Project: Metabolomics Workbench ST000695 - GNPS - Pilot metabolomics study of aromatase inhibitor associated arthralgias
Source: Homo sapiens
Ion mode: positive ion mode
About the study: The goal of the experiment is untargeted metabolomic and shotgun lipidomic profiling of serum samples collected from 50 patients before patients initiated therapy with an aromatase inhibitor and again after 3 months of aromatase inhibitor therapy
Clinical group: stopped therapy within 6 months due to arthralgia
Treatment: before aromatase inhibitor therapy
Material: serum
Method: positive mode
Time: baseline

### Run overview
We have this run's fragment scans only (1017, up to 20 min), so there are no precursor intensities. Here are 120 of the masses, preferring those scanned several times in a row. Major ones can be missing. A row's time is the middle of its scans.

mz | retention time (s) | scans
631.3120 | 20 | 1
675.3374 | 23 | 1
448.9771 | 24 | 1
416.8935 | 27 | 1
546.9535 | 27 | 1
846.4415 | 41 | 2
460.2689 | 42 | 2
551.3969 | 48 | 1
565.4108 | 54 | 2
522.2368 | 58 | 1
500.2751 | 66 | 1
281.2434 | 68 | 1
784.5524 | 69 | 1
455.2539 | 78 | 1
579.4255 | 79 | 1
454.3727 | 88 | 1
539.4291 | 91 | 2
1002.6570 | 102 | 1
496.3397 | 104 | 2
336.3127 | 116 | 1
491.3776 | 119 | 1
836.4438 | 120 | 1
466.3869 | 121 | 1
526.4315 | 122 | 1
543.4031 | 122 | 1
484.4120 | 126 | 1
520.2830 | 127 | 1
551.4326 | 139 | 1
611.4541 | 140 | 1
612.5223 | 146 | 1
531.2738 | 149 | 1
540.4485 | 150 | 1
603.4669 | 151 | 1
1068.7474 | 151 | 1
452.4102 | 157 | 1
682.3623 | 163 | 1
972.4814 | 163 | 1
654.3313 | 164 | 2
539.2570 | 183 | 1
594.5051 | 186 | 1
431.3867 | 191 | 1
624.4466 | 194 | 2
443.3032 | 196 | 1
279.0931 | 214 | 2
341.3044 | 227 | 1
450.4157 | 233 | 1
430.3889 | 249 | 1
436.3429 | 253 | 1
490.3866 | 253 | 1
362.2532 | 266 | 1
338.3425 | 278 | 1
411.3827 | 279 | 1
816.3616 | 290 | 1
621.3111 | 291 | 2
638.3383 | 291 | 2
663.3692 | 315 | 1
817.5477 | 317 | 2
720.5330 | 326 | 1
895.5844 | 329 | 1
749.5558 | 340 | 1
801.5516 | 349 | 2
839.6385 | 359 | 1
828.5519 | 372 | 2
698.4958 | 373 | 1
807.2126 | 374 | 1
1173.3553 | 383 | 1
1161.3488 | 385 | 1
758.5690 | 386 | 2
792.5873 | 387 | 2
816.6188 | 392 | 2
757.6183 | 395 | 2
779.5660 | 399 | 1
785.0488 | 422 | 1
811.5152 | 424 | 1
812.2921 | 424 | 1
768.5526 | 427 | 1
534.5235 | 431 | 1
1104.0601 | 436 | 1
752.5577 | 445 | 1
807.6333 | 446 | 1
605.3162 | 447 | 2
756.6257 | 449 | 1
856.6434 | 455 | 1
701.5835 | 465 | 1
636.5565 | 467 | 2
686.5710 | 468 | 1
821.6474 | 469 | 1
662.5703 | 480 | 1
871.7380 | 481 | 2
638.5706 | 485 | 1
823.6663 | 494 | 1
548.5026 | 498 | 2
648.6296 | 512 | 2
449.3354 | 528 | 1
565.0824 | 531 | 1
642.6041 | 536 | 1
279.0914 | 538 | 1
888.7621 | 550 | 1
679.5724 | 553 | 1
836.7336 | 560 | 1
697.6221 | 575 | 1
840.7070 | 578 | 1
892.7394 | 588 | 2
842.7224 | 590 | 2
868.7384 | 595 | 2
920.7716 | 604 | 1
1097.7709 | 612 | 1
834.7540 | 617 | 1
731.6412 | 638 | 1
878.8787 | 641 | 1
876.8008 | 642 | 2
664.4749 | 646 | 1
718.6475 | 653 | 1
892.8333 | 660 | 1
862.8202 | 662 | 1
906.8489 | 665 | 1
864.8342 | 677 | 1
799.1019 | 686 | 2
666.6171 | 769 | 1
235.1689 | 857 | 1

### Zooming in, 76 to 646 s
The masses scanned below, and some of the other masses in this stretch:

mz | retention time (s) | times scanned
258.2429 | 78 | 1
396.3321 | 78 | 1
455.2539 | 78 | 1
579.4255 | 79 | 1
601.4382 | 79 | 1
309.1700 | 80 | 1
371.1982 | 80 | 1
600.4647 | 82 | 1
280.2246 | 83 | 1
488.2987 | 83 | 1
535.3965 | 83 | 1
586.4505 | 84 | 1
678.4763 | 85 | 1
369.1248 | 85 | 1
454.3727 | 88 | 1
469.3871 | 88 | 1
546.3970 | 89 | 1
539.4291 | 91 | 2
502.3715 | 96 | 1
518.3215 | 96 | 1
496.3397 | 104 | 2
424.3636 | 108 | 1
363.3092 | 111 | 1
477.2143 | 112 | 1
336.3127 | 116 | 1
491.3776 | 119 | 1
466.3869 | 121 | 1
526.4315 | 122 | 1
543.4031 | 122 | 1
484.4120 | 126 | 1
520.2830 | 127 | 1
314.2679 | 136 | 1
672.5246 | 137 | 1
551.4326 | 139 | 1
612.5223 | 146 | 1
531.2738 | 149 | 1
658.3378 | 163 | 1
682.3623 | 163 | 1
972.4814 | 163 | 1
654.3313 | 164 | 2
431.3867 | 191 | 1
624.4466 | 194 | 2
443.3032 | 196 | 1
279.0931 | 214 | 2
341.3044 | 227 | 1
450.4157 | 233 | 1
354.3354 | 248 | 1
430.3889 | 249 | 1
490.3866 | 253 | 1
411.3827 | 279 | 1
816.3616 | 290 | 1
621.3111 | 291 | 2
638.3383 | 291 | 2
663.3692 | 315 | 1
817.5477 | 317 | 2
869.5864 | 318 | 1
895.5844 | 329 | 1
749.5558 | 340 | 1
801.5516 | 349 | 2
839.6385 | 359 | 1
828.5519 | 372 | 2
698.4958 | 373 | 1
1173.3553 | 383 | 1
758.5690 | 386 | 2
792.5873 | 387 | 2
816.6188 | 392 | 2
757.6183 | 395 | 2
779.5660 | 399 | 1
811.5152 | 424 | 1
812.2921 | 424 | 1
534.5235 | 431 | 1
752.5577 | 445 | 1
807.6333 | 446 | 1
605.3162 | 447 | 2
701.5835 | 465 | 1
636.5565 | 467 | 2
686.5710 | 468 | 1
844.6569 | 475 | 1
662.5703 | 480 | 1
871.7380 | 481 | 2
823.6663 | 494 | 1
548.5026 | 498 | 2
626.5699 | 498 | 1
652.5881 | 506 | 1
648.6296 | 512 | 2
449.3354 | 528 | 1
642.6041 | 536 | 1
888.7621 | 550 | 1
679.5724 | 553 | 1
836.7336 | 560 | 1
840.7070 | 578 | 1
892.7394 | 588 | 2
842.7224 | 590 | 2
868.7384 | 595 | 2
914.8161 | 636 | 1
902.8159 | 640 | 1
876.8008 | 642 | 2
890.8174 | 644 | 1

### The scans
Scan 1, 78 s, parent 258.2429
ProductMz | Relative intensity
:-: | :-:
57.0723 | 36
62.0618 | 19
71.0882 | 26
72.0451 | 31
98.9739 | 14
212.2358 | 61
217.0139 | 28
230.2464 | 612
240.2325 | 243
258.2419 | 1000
Composition C15H32NO2+; not identified further. A better scan would help confirm this.

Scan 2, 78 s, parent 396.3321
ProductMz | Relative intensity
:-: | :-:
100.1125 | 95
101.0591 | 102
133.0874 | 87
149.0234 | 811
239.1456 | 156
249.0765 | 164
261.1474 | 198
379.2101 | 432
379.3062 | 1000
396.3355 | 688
Mass differences fit NH3 to 379.3062. Fragments with one fitting formula: 100.1125 C6H14N+.

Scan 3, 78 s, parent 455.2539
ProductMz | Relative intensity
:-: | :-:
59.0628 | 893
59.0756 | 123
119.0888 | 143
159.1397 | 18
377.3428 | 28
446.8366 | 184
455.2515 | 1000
Ion formula probably C26H35N2O5+. Another ion of the same compound would help confirm this.

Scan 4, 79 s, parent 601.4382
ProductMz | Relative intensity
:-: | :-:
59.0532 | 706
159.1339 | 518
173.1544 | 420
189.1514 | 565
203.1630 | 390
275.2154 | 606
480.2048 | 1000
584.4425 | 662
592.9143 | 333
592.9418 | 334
Fragments with one fitting formula: 173.1544 C10H21O2+.

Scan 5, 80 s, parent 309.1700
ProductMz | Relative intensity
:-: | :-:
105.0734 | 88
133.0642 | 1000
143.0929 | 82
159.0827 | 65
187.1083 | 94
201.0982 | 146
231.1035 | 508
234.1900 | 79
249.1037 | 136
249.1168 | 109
Ion formula probably C17H25O5+. A better scan would help confirm this.
Peak formulas, by exact mass:
- 133.0642: C9H9O+

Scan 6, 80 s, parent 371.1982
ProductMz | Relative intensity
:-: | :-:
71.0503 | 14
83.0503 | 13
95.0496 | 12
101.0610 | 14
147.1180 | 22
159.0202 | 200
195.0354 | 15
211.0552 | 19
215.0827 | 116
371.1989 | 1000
Likely metal adduct ion.

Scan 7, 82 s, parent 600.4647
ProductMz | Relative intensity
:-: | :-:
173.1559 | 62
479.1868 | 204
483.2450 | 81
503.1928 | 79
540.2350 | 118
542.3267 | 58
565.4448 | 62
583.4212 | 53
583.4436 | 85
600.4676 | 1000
Not annotated.

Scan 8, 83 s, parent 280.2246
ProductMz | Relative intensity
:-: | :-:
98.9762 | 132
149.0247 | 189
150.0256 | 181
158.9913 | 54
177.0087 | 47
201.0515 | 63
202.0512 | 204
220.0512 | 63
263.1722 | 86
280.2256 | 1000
Composition C15H31NNaO2+; not identified further. Another ion of the same compound would help confirm this.

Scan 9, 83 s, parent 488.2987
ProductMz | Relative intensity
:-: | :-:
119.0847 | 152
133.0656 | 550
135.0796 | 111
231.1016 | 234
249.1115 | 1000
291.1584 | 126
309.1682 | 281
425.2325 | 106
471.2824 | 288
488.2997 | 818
Ion formula probably C28H42NO6+.
Peak formulas, by exact mass:
- 119.0847: C9H11+
- 133.0656: C9H9O+
- 135.0796: C9H11O+
- 231.1016: C14H15O3+
- 249.1115: C14H17O4+
- 291.1584: C17H23O4+
- 309.1682: C17H25O5+
- 425.2325: C26H33O5+
- 488.2997: C28H42NO6+ precursor

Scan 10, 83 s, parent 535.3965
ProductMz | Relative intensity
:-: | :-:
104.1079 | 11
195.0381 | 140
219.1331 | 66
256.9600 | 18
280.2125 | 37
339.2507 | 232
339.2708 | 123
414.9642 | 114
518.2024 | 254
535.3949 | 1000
Ion formula probably C30H56NaO6+. Another ion of the same compound would help confirm this.

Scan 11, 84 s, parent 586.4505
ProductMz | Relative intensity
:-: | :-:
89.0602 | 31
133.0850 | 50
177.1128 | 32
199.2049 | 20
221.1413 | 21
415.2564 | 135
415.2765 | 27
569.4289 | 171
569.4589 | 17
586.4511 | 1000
Ion C29H64NO10+, likely [M+NH4]+ of C29H60O10; structure open. Likely class: Organooxygen compounds. A better scan would help confirm this.
Peak formulas, by exact mass:
- 89.0602: C4H9O2+
- 177.1128: C8H17O4+
- 199.2049: C13H27O+
- 221.1413: C13H19NO2+•
- 569.4289: C29H61O10+ loss of NH3
- 586.4511: C29H64NO10+ precursor
Structure candidates for C29H60O10 [M+NH4]+, most likely first:
- CCCCCCCCCCCOCCOCCOCCOCCOCCOCCOCCOCCOCCO 48%
- not listed 52%

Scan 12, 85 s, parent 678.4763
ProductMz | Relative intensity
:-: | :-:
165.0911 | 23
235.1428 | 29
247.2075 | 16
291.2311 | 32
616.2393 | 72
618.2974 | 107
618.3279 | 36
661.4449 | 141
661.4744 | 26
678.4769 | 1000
Composition C35H68NO11+; not identified further. A better scan would help confirm this.

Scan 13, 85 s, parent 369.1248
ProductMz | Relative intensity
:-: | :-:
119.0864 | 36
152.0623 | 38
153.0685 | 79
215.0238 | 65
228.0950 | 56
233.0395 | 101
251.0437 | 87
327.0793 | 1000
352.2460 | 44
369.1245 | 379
[M+H]+ of C21H21O4P; a weak lead is diphenyl (4-propan-2-ylphenyl) phosphate, CC(C)c1ccc(OP(=O)(Oc2ccccc2)Oc2ccccc2)cc1 or something close to it. Likely class: Organic phosphoric acids and derivatives.
Peak formulas, by exact mass:
- 153.0685: C5H14O3P+
- 327.0793: C18H16O4P+ loss of C3H6
- 369.1245: C21H22O4P+ precursor

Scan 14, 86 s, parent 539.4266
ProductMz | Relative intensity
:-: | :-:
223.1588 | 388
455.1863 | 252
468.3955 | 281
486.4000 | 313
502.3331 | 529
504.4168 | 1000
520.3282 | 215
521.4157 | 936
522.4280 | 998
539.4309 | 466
Ion formula probably C32H59O6+. A better scan would help confirm this.

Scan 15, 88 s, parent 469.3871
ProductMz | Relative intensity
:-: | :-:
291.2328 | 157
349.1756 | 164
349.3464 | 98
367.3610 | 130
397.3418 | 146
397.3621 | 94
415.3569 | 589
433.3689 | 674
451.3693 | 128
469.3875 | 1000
Mass differences fit 3 H2O to 415.3569. Formula candidates: C28H53O5+ 0.14.

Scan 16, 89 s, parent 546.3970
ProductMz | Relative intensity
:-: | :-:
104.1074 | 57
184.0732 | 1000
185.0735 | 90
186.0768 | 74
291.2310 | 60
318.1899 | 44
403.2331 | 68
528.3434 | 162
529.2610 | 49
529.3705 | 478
Mass differences fit NH3 to 529.3705. Fragments with one fitting formula: 104.1074 C5H14NO+.

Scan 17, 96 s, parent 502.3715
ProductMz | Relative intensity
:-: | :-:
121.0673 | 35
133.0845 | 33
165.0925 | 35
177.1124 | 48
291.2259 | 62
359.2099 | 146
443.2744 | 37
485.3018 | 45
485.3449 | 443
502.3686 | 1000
Mass differences fit NH3 to 485.3449.

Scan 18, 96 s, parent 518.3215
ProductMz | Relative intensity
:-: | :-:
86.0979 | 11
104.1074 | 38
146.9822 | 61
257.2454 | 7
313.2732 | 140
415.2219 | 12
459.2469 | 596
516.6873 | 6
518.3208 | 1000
A weak lead: LPC 16:0, C24H50NO7P, [M+Na]+.
Peak formulas, by exact mass:
- 104.1074: C5H14NO+
- 146.9822: C2H5NaO4P+
- 313.2732: C19H37O3+
- 459.2469: C21H41NaO7P+ loss of C3H9N
- 518.3208: C24H50NNaO7P+ precursor

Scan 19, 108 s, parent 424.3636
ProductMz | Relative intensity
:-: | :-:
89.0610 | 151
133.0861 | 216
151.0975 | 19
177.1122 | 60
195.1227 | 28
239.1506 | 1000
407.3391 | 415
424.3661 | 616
Ion formula probably C22H50NO6+. Another ion of the same compound would help confirm this.

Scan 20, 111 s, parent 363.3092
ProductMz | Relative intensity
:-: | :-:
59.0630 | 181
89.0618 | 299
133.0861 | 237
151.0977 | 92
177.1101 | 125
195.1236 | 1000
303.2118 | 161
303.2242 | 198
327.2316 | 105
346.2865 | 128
[M+H]+ of C20H42O5; a weak lead is 3,6,9,12-Tetraoxatetracosan-1-ol, CCCCCCCCCCCCOCCOCCOCCOCCO or something close to it. A better scan would help confirm this.
Peak formulas, by exact mass:
- 195.1236: C8H19O5+
Structure candidates for C20H42O5 [M+H]+, most likely first:
- 3,6,9,12-Tetraoxatetracosan-1-ol, CCCCCCCCCCCCOCCOCCOCCOCCO 30%
- 2-[2-[2-[2-(2-methylundecoxy)ethoxy]ethoxy]ethoxy]ethanol, CCCCCCCCCC(C)COCCOCCOCCOCCO 4%
- 2-[2-[2-[2-(3-methylundecoxy)ethoxy]ethoxy]ethoxy]ethanol, CCCCCCCCC(C)CCOCCOCCOCCOCCO 4%
- 2-[2-[2-[2-(2-ethyldecoxy)ethoxy]ethoxy]ethoxy]ethanol, CCCCCCCCC(CC)COCCOCCOCCOCCO 3%
- 2-[2-[2-[2-(3-ethyldecoxy)ethoxy]ethoxy]ethoxy]ethanol, CCCCCCCC(CC)CCOCCOCCOCCOCCO 3%
- not listed 56%

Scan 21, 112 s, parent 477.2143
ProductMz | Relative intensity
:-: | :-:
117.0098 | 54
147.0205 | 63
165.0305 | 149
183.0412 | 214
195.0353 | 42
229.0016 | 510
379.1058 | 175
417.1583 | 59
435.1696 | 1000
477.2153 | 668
Ion formula probably C22H39O7P2+. Likely class: Benzene and substituted derivatives.
Peak formulas, by exact mass:
- 147.0205: C5H8O3P+
- 165.0305: C5H10O4P+
- 229.0016: C5H11O6P2+
- 379.1058: C15H25O7P2+ loss of C7H14
- 417.1583: C19H31O6P2+ loss of C3H8O
- 435.1696: C19H33O7P2+ loss of C3H6
- 477.2153: C22H39O7P2+ precursor

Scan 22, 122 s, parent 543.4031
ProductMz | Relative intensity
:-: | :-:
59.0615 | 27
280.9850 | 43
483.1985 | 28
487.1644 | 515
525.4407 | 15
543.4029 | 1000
Ion formula probably C32H56NaO5+. Another ion of the same compound would help confirm this.

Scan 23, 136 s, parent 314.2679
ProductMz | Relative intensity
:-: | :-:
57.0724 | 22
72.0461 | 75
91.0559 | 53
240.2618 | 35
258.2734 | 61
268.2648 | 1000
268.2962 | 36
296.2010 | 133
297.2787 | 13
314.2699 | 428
Ion C18H36NO3+, likely [M+H]+ of C18H35NO3; structure open.
Peak formulas, by exact mass:
- 268.2648: C17H34NO+ loss of CH2O2
- 314.2699: C18H36NO3+ precursor

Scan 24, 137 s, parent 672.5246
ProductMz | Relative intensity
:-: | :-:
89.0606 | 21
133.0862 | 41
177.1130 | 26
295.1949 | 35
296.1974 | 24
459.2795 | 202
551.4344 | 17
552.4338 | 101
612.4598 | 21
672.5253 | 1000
Ion C34H74NO11+, likely [M+NH4]+ of C34H70O11; structure open. Likely class: Organooxygen compounds.
Peak formulas, by exact mass:
- 89.0606: C4H9O2+
- 133.0862: C6H13O3+
- 177.1130: C8H17O4+
- 295.1949: C20H25NO+•
- 296.1974: C17H28O4+•
- 459.2795: C20H43O11+
- 672.5253: C34H74NO11+ precursor
Structure candidates for C34H70O11 [M+NH4]+, most likely first:
- CCCCCCCCCCCCCCOCCOCCOCCOCCOCCOCCOCCOCCOCCOCCO 35%
- CCCCCCCCCCCCC(C)OCCOCCOCCOCCOCCOCCOCCOCCOCCOCCO (in silico) 5%
- not listed 60%

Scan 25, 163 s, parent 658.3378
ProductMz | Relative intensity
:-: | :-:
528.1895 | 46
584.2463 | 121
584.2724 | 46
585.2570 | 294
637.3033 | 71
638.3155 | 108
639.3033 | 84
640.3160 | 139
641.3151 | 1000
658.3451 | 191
Formula candidates: C27H52N3O15+ 0.15.

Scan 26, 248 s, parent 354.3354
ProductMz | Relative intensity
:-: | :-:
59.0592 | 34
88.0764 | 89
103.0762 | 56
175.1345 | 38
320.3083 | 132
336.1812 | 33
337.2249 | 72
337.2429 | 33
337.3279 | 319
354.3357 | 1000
Fragments with one fitting formula: 103.0762 C5H11O2+, 88.0764 C4H10NO+.

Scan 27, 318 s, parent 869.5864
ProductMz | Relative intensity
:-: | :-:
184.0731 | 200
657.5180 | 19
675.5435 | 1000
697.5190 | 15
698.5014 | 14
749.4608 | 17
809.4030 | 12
Ion formula probably C43H86N2O13P+. Another ion of the same compound would help confirm this.
Peak formulas, by exact mass:
- 184.0731: C5H15NO4P+

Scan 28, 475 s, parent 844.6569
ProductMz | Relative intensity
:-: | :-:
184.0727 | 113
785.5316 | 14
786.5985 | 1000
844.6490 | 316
Ion formula probably C49H92NNaO6P+. Another ion of the same compound would help confirm this. Some main peaks are unassigned, so the spectrum may be mixed.

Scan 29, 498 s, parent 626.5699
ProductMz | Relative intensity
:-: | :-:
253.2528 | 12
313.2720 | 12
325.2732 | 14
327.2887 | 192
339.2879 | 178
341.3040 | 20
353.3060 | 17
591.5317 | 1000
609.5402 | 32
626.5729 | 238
Ion C38H76NO5+, likely [M+NH4]+ of C38H72O5; structure open. Likely class: Glycerolipids.
Peak formulas, by exact mass:
- 327.2887: C20H39O3+
- 339.2879: C21H39O3+
- 591.5317: C38H71O4+ loss of H2O + NH3
- 626.5729: C38H76NO5+ precursor

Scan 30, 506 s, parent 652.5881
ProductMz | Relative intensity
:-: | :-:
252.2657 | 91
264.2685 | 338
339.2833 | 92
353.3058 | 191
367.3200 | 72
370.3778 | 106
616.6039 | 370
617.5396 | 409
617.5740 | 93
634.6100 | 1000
Composition C40H78NO5+; not identified further.

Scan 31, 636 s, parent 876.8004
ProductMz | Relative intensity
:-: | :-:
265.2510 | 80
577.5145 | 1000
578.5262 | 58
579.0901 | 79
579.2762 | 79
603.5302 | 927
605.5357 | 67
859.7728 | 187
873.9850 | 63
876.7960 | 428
Lipid: TG 52:2 (C55H102O6, [M+NH4]+).
Peak formulas, by exact mass:
- 859.7728: C55H103O6+ loss of NH3
- 876.7960: C55H106NO6+ precursor

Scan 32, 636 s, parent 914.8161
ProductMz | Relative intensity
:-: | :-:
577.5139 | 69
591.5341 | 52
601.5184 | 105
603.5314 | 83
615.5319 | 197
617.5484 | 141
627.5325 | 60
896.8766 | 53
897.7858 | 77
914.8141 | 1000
Level 3: TG 55:4 | C58H104O6 | [M+NH4]+.
Peak formulas, by exact mass:
- 591.5341: C38H71O4+
- 601.5184: C39H69O4+
- 603.5314: C39H71O4+
- 615.5319: C40H71O4+
- 617.5484: C40H73O4+
- 627.5325: C41H71O4+
- 897.7858: C58H105O6+ loss of NH3
- 914.8141: C58H108NO6+ precursor

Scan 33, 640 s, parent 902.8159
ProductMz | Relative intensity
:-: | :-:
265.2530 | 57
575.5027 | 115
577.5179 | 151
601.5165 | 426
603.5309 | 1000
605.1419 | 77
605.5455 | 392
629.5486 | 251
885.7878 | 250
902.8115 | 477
Level 3: TG 54:3 | C57H104O6 | [M+NH4]+.
Peak formulas, by exact mass:
- 265.2530: C18H33O+
- 575.5027: C37H67O4+
- 577.5179: C37H69O4+
- 601.5165: C39H69O4+
- 629.5486: C41H73O4+
- 885.7878: C57H105O6+ loss of NH3
- 902.8115: C57H108NO6+ precursor

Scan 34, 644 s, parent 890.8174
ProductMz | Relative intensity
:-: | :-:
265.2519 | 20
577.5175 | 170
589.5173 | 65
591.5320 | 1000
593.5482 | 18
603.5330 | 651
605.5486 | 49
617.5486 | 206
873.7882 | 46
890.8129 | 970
triacylglycerol; TG 53:2; C56H104O6; [M+NH4]+.
Peak formulas, by exact mass:
- 577.5175: C37H69O4+
- 589.5173: C38H69O4+
- 591.5320: C38H71O4+
- 603.5330: C39H71O4+
- 605.5486: C39H73O4+
- 617.5486: C40H73O4+
- 873.7882: C56H105O6+ loss of NH3
- 890.8129: C56H108NO6+ precursor

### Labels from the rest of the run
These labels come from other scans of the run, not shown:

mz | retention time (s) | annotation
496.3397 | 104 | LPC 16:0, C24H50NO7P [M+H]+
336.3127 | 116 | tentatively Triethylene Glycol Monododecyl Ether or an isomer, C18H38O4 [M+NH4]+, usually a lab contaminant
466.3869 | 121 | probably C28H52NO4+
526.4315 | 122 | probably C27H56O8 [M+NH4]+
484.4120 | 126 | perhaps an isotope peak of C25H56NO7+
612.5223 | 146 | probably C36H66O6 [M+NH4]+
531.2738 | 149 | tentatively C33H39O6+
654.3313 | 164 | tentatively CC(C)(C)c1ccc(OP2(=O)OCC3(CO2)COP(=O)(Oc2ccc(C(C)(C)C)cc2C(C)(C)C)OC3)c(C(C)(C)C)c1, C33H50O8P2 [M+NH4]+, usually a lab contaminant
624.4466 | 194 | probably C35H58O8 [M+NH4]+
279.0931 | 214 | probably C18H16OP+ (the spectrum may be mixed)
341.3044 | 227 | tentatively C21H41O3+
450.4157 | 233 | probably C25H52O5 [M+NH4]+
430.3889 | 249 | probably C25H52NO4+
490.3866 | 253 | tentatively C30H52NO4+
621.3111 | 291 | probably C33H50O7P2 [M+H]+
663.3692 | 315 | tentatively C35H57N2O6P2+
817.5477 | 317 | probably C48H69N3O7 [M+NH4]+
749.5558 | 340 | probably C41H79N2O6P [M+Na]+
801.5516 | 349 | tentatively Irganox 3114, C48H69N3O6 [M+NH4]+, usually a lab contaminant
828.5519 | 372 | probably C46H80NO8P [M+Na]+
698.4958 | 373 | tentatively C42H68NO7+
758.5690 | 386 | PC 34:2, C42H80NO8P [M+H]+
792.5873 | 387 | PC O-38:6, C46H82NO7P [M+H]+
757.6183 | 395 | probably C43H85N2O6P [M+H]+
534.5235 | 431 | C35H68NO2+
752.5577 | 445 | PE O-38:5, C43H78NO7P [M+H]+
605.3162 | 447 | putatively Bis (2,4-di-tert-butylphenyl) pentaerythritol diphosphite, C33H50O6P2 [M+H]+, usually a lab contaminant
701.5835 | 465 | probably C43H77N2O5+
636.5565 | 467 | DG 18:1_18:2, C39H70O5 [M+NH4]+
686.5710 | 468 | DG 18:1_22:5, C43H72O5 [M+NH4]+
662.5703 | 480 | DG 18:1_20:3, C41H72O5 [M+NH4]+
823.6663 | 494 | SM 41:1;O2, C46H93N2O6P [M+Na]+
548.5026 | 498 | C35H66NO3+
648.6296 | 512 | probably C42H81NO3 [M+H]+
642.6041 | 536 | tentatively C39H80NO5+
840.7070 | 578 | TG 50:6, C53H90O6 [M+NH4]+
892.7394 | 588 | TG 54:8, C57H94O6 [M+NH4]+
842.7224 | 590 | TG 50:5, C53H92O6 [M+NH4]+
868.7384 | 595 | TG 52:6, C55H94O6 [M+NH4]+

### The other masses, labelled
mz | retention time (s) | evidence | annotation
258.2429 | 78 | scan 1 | probably C15H32NO2+
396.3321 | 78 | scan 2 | unassigned
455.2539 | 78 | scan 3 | tentatively C26H35N2O5+
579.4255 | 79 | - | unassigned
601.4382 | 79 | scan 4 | unassigned
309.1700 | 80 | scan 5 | tentatively C17H25O5+
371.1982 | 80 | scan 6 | probably a metal adduct ion
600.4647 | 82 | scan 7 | unassigned
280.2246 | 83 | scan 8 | probably C15H31NNaO2+
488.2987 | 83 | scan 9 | tentatively C28H42NO6+
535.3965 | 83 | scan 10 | tentatively C30H56NaO6+
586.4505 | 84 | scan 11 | probably C29H60O10 [M+NH4]+
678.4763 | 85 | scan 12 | probably C35H68NO11+
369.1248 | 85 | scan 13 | tentatively diphenyl (4-propan-2-ylphenyl) phosphate or an isomer, C21H21O4P [M+H]+, usually a lab contaminant
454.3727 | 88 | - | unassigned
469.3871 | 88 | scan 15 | unassigned
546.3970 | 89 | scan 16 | unassigned
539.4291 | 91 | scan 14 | tentatively C32H59O6+
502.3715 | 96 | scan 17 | unassigned
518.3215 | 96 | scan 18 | tentatively LPC 16:0, C24H50NO7P [M+Na]+
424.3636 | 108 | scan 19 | tentatively C22H50NO6+, in a PEG-type series, so probably a contaminant
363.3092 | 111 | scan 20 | tentatively 3,6,9,12-Tetraoxatetracosan-1-ol or an isomer, C20H42O5 [M+H]+, usually a lab contaminant
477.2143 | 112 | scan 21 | tentatively C22H39O7P2+
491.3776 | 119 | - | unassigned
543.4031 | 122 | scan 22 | tentatively C32H56NaO5+
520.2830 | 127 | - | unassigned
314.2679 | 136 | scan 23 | probably C18H35NO3 [M+H]+
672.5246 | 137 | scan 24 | probably C34H70O11 [M+NH4]+
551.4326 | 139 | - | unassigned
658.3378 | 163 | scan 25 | unassigned
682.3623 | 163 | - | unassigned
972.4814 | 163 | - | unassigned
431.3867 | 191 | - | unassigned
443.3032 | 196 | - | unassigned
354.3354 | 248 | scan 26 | unassigned
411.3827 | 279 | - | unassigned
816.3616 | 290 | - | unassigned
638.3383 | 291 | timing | probably [M+NH4]+ of the molecule that gives 621.3111 (C33H50O7P2)
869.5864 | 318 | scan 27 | tentatively C43H86N2O13P+
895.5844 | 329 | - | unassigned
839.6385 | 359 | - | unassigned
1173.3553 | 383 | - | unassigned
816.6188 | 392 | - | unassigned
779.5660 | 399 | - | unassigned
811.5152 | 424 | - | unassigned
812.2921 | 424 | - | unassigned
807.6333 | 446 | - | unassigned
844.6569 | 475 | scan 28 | tentatively C49H92NNaO6P+ (the spectrum may be mixed)
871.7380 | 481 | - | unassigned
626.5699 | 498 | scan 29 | probably C38H72O5 [M+NH4]+
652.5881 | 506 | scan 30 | probably C40H78NO5+
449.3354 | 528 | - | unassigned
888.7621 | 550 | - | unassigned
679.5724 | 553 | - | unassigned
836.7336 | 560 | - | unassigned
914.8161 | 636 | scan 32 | TG 55:4, C58H104O6 [M+NH4]+
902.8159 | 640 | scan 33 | TG 54:3, C57H104O6 [M+NH4]+
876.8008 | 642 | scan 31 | TG 52:2, C55H102O6 [M+NH4]+
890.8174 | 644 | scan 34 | TG 53:2, C56H104O6 [M+NH4]+

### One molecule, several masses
- At 291 s, 2 masses probably come from one molecule, C33H50O7P2: 621.3111 [M+H]+ and 638.3383 [M+NH4]+.